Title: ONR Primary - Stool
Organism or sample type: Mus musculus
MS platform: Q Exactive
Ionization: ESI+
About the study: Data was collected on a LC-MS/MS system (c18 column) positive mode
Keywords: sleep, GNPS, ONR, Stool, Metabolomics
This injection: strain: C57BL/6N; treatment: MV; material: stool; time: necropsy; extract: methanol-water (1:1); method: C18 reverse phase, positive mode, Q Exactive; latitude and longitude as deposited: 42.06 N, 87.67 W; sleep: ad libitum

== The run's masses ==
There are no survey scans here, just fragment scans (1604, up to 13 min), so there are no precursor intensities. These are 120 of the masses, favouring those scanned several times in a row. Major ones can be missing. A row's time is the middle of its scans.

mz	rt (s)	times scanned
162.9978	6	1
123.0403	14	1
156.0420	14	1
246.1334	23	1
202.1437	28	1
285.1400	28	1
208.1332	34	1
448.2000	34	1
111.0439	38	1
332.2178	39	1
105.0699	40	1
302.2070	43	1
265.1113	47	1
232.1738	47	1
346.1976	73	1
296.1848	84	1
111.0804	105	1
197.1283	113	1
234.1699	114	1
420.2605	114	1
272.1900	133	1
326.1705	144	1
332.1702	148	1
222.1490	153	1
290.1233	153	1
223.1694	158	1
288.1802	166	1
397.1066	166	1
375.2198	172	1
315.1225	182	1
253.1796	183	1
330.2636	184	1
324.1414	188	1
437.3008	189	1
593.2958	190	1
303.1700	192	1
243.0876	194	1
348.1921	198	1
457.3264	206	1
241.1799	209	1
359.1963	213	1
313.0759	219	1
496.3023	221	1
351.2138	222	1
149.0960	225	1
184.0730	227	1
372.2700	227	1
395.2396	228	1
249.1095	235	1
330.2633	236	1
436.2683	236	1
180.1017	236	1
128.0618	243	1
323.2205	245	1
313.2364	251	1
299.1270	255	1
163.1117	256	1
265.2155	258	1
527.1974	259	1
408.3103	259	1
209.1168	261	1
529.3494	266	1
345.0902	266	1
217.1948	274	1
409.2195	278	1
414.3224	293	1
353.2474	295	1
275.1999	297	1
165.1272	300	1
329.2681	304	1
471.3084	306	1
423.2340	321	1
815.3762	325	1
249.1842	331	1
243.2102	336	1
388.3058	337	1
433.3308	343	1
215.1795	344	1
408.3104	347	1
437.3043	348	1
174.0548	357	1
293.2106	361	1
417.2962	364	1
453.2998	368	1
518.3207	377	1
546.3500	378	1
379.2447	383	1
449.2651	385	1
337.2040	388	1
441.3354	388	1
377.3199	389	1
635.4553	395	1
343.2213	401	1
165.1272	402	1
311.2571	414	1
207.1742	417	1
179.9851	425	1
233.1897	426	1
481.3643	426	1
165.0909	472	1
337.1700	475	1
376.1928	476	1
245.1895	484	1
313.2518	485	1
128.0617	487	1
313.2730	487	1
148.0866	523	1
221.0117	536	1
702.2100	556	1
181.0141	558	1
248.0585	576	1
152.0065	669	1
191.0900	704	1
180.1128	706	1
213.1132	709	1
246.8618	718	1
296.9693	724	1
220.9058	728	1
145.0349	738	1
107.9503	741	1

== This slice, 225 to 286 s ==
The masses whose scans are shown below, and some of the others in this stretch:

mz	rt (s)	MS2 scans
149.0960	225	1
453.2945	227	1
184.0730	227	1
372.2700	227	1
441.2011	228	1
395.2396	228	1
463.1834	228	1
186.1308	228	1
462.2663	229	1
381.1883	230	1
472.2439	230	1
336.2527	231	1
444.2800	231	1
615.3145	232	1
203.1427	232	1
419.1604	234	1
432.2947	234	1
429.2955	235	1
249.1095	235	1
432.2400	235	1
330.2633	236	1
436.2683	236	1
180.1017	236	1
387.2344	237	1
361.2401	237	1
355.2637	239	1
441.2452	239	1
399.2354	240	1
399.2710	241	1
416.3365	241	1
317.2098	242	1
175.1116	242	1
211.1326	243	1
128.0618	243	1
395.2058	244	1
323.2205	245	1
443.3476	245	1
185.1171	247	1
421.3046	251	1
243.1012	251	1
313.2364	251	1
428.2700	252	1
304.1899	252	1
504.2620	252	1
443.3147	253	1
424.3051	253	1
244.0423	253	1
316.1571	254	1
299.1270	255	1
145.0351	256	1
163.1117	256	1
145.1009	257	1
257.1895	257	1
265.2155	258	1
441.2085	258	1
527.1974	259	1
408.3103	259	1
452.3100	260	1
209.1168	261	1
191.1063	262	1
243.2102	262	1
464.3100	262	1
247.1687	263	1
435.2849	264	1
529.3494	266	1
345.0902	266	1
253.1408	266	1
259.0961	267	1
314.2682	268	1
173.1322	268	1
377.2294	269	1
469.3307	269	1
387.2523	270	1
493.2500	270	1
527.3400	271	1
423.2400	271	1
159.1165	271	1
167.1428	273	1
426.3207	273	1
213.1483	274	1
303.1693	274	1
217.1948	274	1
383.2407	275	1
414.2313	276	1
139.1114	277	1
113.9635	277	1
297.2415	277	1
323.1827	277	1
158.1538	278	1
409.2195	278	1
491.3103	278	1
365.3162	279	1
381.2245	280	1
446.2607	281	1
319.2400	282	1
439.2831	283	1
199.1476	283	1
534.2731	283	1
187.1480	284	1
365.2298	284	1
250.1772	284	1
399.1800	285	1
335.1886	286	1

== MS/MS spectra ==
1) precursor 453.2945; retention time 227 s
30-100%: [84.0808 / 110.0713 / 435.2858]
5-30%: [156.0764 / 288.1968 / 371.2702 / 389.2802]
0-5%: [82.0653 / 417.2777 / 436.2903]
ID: Precursor loses CH2O2 + H2O to 389.2802. By mass alone: 156.0764 C6H10N3O2+, 110.0713 C5H8N3+, 84.0808 C5H10N+. Possible markers: 110.0713 (histidine immonium), 84.0808 (lysine or pipecolate immonium).

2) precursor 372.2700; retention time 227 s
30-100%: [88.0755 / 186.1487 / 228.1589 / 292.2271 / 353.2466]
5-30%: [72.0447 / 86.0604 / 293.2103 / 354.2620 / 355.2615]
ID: By mass alone: 88.0755 C4H10NO+, 86.0604 C4H8NO+, 72.0447 C3H6NO+.

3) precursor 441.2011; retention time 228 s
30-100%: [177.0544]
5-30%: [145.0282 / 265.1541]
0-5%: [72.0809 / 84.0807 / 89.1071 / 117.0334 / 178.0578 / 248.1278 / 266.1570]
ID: [M+H]+, C24H28N2O6, C(=CC(=O)NCCCCNC(=O)C=Cc1ccc(O)c(OC)c1)c1ccc(O)c(OC)c1, Diferuloyl putrescine [level 2]

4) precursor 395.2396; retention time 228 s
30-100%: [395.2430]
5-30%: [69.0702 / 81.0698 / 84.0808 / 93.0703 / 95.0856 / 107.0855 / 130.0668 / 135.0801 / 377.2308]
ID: By mass alone: 135.0801 C9H11O+, 95.0856 C7H11+, 93.0703 C7H9+, 84.0808 C5H10N+, 69.0702 C5H9+. Possible markers: 84.0808 (lysine or pipecolate immonium).

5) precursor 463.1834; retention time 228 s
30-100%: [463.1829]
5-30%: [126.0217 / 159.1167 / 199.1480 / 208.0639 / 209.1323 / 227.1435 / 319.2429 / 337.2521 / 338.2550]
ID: Appears at about the same time as scan 3, and the two masses fit one molecule, C24H28N2O6, as [M+H]+ there and [M+Na]+ here. [M+Na]+ of C24H28N2O6, probably Diferuloyl putrescine, COc1cc(C=CC(=O)NCCCCNC(=O)C=Cc2ccc(O)c(OC)c2)ccc1O. This ion alone may not settle the call. (p = 0.89)

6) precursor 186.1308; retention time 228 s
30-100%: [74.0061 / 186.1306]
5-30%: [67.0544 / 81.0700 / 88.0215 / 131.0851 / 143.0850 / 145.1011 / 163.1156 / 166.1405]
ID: Best ion formula, uncertain: C10H20NS+.

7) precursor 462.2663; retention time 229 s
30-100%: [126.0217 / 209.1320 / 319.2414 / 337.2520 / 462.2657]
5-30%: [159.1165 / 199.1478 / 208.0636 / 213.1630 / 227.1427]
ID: Assigned product ions: 337.2520 C24H33O+, 319.2414 C24H31+, 227.1427 C16H19O+, 209.1320 C16H17+, 199.1478 C15H19+, 126.0217 C2H8NO3S+. Best ion formula, uncertain: C26H40NO4S+. (p = 0.64)

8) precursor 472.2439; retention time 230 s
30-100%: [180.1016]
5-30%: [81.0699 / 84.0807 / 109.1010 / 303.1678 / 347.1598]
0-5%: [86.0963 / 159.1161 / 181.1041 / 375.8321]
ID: Best ion formula, uncertain: C25H34N3O6+. This ion alone may not settle the call. (p = 0.80)

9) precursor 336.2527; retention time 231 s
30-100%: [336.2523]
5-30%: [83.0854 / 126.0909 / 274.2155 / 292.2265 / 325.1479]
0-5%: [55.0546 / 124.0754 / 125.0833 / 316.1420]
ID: Fragment formulas: 292.2265 C18H30NO2+, 274.2155 C18H28NO+, 83.0854 C6H11+. Likely formula C20H33NO3 ([M+H]+, ion C20H34NO3+). (p = 0.80)

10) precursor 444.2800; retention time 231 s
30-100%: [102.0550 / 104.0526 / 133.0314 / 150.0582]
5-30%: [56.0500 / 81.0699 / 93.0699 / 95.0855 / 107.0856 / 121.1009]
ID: By mass alone: 107.0856 C8H11+, 102.0550 C4H8NO2+, 95.0855 C7H11+, 81.0699 C6H9+, 56.0500 C3H6N+.

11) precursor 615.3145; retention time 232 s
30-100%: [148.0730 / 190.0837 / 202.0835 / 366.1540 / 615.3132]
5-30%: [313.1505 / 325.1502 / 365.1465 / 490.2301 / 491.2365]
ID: Tentatively Urobilinogen, CCC1=C(C)C(Cc2[nH]c(Cc3[nH]c(CC4NC(=O)C(C)=C4CC)c(C)c3CCC(=O)O)c(CCC(=O)O)c2C)NC1=O (C33H44N4O6, [M+Na]+). (p = 0.62).
Candidates for C33H44N4O6 [M+Na]+, with the chance of each:
- Urobilinogen, CCC1=C(C)C(Cc2[nH]c(Cc3[nH]c(CC4NC(=O)C(C)=C4CC)c(C)c3CCC(=O)O)c(CCC(=O)O)c2C)NC1=O, p=0.62
- CCC1=C(C)C(Cc2[nH]c(Cc3[nH]c(CC4NC(=O)C(CC)=C4C)c(C)c3CCC(=O)O)c(CCC(=O)O)c2C)NC1=O, p=0.04
- other, p=0.34

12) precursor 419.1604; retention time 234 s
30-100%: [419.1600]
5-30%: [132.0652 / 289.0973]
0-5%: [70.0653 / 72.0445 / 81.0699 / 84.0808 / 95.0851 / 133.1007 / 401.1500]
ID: Precursor loses H2O to 401.1500. Likely formula C19H28N2O5S ([M+Na]+, ion C19H28N2NaO5S+). A better scan would help confirm this. (p = 0.89).
Candidates for C19H28N2O5S [M+Na]+, with the chance of each:
- CC(C)(CO)C(O)C(=O)NCCC(=O)NCCSC(=O)Cc1ccccc1 (in silico), p=0.17
- other, p=0.83

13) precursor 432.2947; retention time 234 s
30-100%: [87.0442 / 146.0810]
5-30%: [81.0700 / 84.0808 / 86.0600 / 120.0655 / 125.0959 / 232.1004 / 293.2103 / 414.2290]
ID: Best ion formula, uncertain: C22H42NO7+. A better scan would help confirm this. (p = 0.74)

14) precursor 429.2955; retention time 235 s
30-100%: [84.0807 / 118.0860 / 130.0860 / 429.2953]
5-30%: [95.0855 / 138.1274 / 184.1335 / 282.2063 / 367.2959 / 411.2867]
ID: C22H41N2O6+ fits the precursor's mass; [M+H]+ of C22H40N2O6. Structure not assigned.

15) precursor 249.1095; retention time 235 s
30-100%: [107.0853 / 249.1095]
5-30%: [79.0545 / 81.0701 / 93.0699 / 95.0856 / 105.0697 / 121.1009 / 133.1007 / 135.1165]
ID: Likely formula C12H18O4 ([M+Na]+, ion C12H18NaO4+). (p = 0.91)

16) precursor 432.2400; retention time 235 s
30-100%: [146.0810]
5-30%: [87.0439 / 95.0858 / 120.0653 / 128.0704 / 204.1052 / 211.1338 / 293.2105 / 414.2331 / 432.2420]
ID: By mass alone: 146.0810 C6H12NO3+, 128.0704 C6H10NO2+, 120.0653 C4H10NO3+, 95.0858 C7H11+, 87.0439 C4H7O2+. Candidate ion formulas, none certain: C21H38NO6S+, score 0.40.

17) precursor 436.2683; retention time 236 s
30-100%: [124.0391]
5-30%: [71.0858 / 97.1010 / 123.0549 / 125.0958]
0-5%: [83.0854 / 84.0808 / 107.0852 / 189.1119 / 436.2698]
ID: Best ion formula, uncertain: C24H38NO6+. The call may need more than this one scan. (p = 0.51)

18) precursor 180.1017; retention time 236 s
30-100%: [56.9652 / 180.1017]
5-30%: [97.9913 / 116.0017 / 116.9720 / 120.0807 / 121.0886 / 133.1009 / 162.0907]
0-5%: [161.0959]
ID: Precursor loses H2O to 162.0907, C2H4O2 to 120.0807. Assigned ions: 162.0907 C10H12NO+, 120.0807 C8H10N+. Ion formula C10H14NO2+; adduct and structure open.

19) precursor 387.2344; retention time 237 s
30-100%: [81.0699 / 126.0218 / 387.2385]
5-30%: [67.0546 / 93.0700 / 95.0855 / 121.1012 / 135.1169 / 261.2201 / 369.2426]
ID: By mass alone: 121.1012 C9H13+, 95.0855 C7H11+, 93.0700 C7H9+, 81.0699 C6H9+, 67.0546 C5H7+.

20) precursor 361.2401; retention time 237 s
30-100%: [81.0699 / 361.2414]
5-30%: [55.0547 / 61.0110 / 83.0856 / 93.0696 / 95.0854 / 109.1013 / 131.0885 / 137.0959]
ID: By mass alone: 137.0959 C9H13O+, 95.0854 C7H11+, 93.0696 C7H9+, 83.0856 C6H11+, 81.0699 C6H9+.

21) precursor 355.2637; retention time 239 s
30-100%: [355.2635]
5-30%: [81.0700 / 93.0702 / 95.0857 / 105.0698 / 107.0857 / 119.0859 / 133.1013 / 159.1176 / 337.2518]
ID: By mass alone: 133.1013 C10H13+, 107.0857 C8H11+, 95.0857 C7H11+, 93.0702 C7H9+, 81.0700 C6H9+.

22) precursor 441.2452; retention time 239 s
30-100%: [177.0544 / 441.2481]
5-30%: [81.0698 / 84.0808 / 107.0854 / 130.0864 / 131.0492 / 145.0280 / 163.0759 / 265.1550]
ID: By mass alone: 130.0864 C6H12NO2+, 107.0854 C8H11+, 84.0808 C5H10N+, 81.0698 C6H9+. Possible markers: 84.0808 (lysine or pipecolate immonium).

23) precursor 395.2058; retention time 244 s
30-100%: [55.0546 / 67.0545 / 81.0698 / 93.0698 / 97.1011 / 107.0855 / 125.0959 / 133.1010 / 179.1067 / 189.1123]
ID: Assigned ions: 189.1123 C9H17O4+, 125.0959 C8H13O+, 97.1011 C7H13+. C21H31O7+ fits the precursor's mass; [M+H]+ of C21H30O7. Structure not assigned.

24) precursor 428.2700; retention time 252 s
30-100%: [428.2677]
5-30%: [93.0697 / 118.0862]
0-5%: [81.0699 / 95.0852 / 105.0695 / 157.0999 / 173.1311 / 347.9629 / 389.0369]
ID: By mass alone: 118.0862 C5H12NO2+, 105.0695 C8H9+, 95.0852 C7H11+, 93.0697 C7H9+, 81.0699 C6H9+.

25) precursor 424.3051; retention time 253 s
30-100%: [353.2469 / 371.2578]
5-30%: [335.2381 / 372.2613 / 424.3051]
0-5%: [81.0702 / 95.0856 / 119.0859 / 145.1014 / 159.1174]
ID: Ion formula C24H42NO5+; adduct and structure open. (p = 1.00) Likely class: Steroids and steroid derivatives.

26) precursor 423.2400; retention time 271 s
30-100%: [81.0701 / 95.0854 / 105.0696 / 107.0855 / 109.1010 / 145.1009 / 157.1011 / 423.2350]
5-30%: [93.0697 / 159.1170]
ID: By mass alone: 145.1009 C11H13+, 109.1010 C8H13+, 105.0696 C8H9+, 95.0854 C7H11+, 81.0701 C6H9+.

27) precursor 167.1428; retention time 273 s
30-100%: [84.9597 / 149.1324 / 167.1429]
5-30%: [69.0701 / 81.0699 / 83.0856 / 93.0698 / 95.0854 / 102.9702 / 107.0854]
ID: Precursor loses H2O to 149.1324. Fragment formulas: 149.1324 C11H17+, 107.0854 C8H11+, 93.0698 C7H9+, 83.0856 C6H11+, 81.0699 C6H9+, 69.0701 C5H9+. Ion formula C11H19O+; adduct and structure open. (p = 1.00)

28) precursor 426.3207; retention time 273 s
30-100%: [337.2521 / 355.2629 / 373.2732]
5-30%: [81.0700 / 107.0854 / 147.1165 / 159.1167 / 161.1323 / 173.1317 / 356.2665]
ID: [M+NH4]+ of C24H40O5, probably Muricholic acid, CC(CCC(=O)O)C1CCC2C3C(O)C(O)C4CC(O)CCC4(C)C3CCC12C. (p = 0.73). Likely class: Steroids and steroid derivatives.
Candidates for C24H40O5 [M+NH4]+, with the chance of each:
- Muricholic acid, CC(CCC(=O)O)C1CCC2C3C(O)C(O)C4CC(O)CCC4(C)C3CCC12C, p=0.73
- CC(CCC(=O)O)C1CCC2C3C(O)CC4CC(O)CCC4(C)C3C(O)CC12C, p=0.05
- other, p=0.22

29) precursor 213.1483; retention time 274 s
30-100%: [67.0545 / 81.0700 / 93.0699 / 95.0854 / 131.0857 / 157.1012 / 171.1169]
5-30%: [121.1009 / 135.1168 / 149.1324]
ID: Precursor loses CH2O2 + H2O to 149.1324. By mass alone: 149.1324 C11H17+, 95.0854 C7H11+, 93.0699 C7H9+, 81.0700 C6H9+, 67.0545 C5H7+.

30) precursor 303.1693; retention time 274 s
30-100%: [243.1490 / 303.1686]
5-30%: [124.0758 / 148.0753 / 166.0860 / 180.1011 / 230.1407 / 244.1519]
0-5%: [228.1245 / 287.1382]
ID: Precursor loses C2H4O2 to 243.1490. Assigned ions: 287.1382 C16H19N2O3+, 243.1490 C15H19N2O+, 180.1011 C10H14NO2+, 166.0860 C9H12NO2+, 148.0753 C9H10NO+, 124.0758 C7H10NO+. [M+H]+ of C17H22N2O3; a weak lead is CCC1=C(C)C(=O)NC1=Cc1[nH]c(C)c(CCC(=O)O)c1C or something close to it. (p = 0.51).
Candidates for C17H22N2O3 [M+H]+, with the chance of each:
- CCC1=C(C)C(=O)NC1=Cc1[nH]c(C)c(CCC(=O)O)c1C, p=0.29
- CCC1=C(CC)C(=Cc2[nH]cc(CCC(=O)O)c2C)NC1=O, p=0.05
- CCC1=C(C)C(=O)NC1=Cc1cc(C)c(CCCC(=O)O)[nH]1, p=0.04
- other, p=0.62

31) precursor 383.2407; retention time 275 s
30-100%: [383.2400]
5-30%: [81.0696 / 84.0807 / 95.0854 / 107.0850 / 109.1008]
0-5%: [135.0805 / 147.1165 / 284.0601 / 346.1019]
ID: By mass alone: 109.1008 C8H13+, 107.0850 C8H11+, 95.0854 C7H11+, 84.0807 C5H10N+, 81.0696 C6H9+. Possible markers: 84.0807 (lysine or pipecolate immonium).

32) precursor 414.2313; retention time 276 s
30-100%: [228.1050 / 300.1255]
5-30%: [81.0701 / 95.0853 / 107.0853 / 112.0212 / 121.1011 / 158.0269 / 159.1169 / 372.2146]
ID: By mass alone: 159.1169 C12H15+, 121.1011 C9H13+, 107.0853 C8H11+, 95.0853 C7H11+, 81.0701 C6H9+. Candidate ion formulas, none certain: C21H36NO5S+, score 0.30.

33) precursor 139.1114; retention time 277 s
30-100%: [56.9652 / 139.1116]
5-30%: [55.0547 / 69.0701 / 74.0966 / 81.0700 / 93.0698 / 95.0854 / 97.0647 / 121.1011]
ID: Precursor loses H2O to 121.1011, C2H6O to 93.0698. Assigned ions: 121.1011 C9H13+, 97.0647 C6H9O+, 95.0854 C7H11+, 93.0698 C7H9+, 81.0700 C6H9+, 69.0701 C5H9+. Ion formula C9H15O+; adduct and structure open. Much of the strong signal is not assigned to this ion.

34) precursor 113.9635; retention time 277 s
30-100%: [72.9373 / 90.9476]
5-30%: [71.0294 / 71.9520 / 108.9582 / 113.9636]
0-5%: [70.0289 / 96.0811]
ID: Probably not a sample metabolite as such: iron adduct ion, FeC2H4NO+. (p = 0.97)

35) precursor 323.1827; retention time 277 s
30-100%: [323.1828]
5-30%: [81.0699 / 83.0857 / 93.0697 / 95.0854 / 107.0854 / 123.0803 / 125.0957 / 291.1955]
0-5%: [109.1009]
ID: By mass alone: 107.0854 C8H11+, 95.0854 C7H11+, 93.0697 C7H9+, 83.0857 C6H11+, 81.0699 C6H9+.

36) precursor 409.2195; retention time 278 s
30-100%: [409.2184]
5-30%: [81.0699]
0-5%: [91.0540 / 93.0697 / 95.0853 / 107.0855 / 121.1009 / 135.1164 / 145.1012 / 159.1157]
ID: By mass alone: 145.1012 C11H13+, 121.1009 C9H13+, 95.0853 C7H11+, 93.0697 C7H9+, 81.0699 C6H9+.

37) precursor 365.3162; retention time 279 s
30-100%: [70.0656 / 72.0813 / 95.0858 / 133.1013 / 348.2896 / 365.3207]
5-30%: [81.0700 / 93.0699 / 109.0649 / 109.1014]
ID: Precursor loses NH3 to 348.2896. Ion formula C22H41N2O2+; adduct and structure open. A better scan would help confirm this. (p = 0.95).
Candidates for C22H40N2O2 [M+H]+, with the chance of each:
- CN(C)CCON=CC1CCC2(O)CC(CC3CCCCC3)CCC12C, p=0.09
- CN(C)CCON=CCC1CCC2(O)CC(C3CCCCC3)CCC12C, p=0.07
- other, p=0.84

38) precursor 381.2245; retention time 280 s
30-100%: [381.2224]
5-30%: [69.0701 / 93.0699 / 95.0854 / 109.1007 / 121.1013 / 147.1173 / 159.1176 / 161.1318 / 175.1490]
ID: Best ion formula, uncertain: C19H34NaO6+. This ion alone may not settle the call. (p = 0.73)

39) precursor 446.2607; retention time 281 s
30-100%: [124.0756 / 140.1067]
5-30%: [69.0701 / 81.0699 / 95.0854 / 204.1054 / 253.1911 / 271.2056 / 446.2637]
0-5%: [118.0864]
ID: By mass alone: 140.1067 C8H14NO+, 124.0756 C7H10NO+, 95.0854 C7H11+, 81.0699 C6H9+, 69.0701 C5H9+.

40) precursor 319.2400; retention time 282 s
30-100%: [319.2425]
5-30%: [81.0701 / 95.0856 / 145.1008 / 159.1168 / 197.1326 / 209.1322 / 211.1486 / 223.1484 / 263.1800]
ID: Best ion formula, uncertain: C24H31+. (p = 0.77)

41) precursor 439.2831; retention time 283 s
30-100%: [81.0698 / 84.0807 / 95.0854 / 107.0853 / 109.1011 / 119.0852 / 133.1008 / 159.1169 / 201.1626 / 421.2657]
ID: By mass alone: 119.0852 C9H11+, 109.1011 C8H13+, 95.0854 C7H11+, 84.0807 C5H10N+, 81.0698 C6H9+. Possible markers: 84.0807 (lysine or pipecolate immonium).

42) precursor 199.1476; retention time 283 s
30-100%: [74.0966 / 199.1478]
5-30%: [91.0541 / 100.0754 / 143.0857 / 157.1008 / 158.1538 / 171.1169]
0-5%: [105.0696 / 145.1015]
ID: Precursor loses C2H4 to 171.1169, C3H6 to 157.1008, C4H8 to 143.0857. Best ion formula, uncertain: C15H19+.

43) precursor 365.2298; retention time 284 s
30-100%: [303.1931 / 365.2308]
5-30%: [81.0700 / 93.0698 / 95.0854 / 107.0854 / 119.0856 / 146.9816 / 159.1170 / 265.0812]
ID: Best ion formula, uncertain: C21H33O5+. A better scan would help confirm this. (p = 0.82)

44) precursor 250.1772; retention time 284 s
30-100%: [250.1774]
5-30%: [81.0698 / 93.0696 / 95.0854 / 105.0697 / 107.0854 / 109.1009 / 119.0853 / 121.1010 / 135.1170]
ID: Likely formula C13H25NO2 ([M+Na]+, ion C13H25NNaO2+). This ion alone may not settle the call. (p = 0.80)

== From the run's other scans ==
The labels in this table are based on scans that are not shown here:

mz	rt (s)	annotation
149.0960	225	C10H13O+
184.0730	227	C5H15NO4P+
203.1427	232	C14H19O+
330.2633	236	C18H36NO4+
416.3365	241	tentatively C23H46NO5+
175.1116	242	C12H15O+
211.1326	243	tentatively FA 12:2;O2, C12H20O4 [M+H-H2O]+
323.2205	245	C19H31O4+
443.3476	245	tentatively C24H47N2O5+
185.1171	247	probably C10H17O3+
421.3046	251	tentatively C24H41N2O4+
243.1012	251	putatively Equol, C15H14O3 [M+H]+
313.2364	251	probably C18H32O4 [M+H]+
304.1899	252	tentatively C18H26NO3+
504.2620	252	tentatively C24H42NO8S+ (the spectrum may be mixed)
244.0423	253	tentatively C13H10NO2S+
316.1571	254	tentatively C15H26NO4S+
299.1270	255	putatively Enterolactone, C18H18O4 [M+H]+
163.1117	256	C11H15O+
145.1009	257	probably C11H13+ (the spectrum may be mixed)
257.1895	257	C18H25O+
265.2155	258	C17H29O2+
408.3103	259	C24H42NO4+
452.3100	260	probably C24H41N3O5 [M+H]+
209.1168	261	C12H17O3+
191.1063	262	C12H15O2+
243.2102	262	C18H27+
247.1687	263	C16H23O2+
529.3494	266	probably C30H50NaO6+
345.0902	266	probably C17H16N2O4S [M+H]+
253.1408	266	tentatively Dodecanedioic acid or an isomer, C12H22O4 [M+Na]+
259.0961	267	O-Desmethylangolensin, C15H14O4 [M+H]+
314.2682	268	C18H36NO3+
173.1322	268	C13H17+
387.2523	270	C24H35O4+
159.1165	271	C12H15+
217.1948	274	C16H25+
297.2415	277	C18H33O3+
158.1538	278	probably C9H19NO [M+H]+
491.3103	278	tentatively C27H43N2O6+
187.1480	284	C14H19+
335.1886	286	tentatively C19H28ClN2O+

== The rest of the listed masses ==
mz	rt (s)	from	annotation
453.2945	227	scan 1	unknown
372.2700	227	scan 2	unknown
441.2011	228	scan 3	putatively Diferuloyl putrescine, C24H28N2O6 [M+H]+
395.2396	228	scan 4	unknown
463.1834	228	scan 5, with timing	probably [M+Na]+ of the molecule that gives 441.2011 (putatively Diferuloyl putrescine)
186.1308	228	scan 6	tentatively C10H20NS+
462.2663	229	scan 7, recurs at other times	tentatively C26H40NO4S+ (perhaps background, or a peak's tail)
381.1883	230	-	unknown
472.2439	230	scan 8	tentatively C25H34N3O6+
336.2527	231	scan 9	probably C20H33NO3 [M+H]+
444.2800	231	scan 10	unknown
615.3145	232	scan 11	tentatively Urobilinogen, C33H44N4O6 [M+Na]+
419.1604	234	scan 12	probably C19H28N2O5S [M+Na]+
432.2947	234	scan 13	tentatively C22H42NO7+
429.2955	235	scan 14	probably C22H40N2O6 [M+H]+
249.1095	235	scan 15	probably C12H18O4 [M+Na]+
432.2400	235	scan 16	unknown
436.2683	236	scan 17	tentatively C24H38NO6+
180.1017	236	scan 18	probably C10H14NO2+
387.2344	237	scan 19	unknown
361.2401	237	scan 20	unknown
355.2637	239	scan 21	unknown
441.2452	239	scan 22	unknown
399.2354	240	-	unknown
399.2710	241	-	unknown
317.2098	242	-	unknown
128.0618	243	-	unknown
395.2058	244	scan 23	probably C21H30O7 [M+H]+
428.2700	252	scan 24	unknown
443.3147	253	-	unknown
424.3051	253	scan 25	C24H42NO5+
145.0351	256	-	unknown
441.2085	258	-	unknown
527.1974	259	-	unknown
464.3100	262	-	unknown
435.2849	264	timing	probably [M+H-NH3]+ of the molecule that gives 452.3100 (C24H41N3O5)
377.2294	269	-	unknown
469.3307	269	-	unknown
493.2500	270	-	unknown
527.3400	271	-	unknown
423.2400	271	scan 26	unknown
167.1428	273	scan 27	C11H19O+
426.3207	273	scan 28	likely Muricholic acid, C24H40O5 [M+NH4]+
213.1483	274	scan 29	unknown
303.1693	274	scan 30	tentatively CCC1=C(C)C(=O)NC1=Cc1[nH]c(C)c(CCC(=O)O)c1C or an isomer, C17H22N2O3 [M+H]+
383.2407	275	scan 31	unknown
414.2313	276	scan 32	unknown
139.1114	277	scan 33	probably C9H15O+ (the spectrum may be mixed)
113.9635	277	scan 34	probably an iron adduct ion
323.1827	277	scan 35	unknown
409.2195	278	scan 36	unknown
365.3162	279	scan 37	probably C22H41N2O2+
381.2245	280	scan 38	tentatively C19H34NaO6+
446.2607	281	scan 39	unknown
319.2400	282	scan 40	tentatively C24H31+
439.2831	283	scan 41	unknown
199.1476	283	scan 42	tentatively C15H19+
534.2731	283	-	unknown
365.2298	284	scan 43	tentatively C21H33O5+
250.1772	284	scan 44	probably C13H25NO2 [M+Na]+
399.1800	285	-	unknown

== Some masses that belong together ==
- At 228 s, 2 masses probably come from one molecule, putatively Diferuloyl putrescine (C24H28N2O6): 441.2011 [M+H]+ and 463.1834 [M+Na]+.
- At 260 s, 2 masses probably come from one molecule, C24H41N3O5: 452.3100 [M+H]+ and 435.2849 [M+H-NH3]+.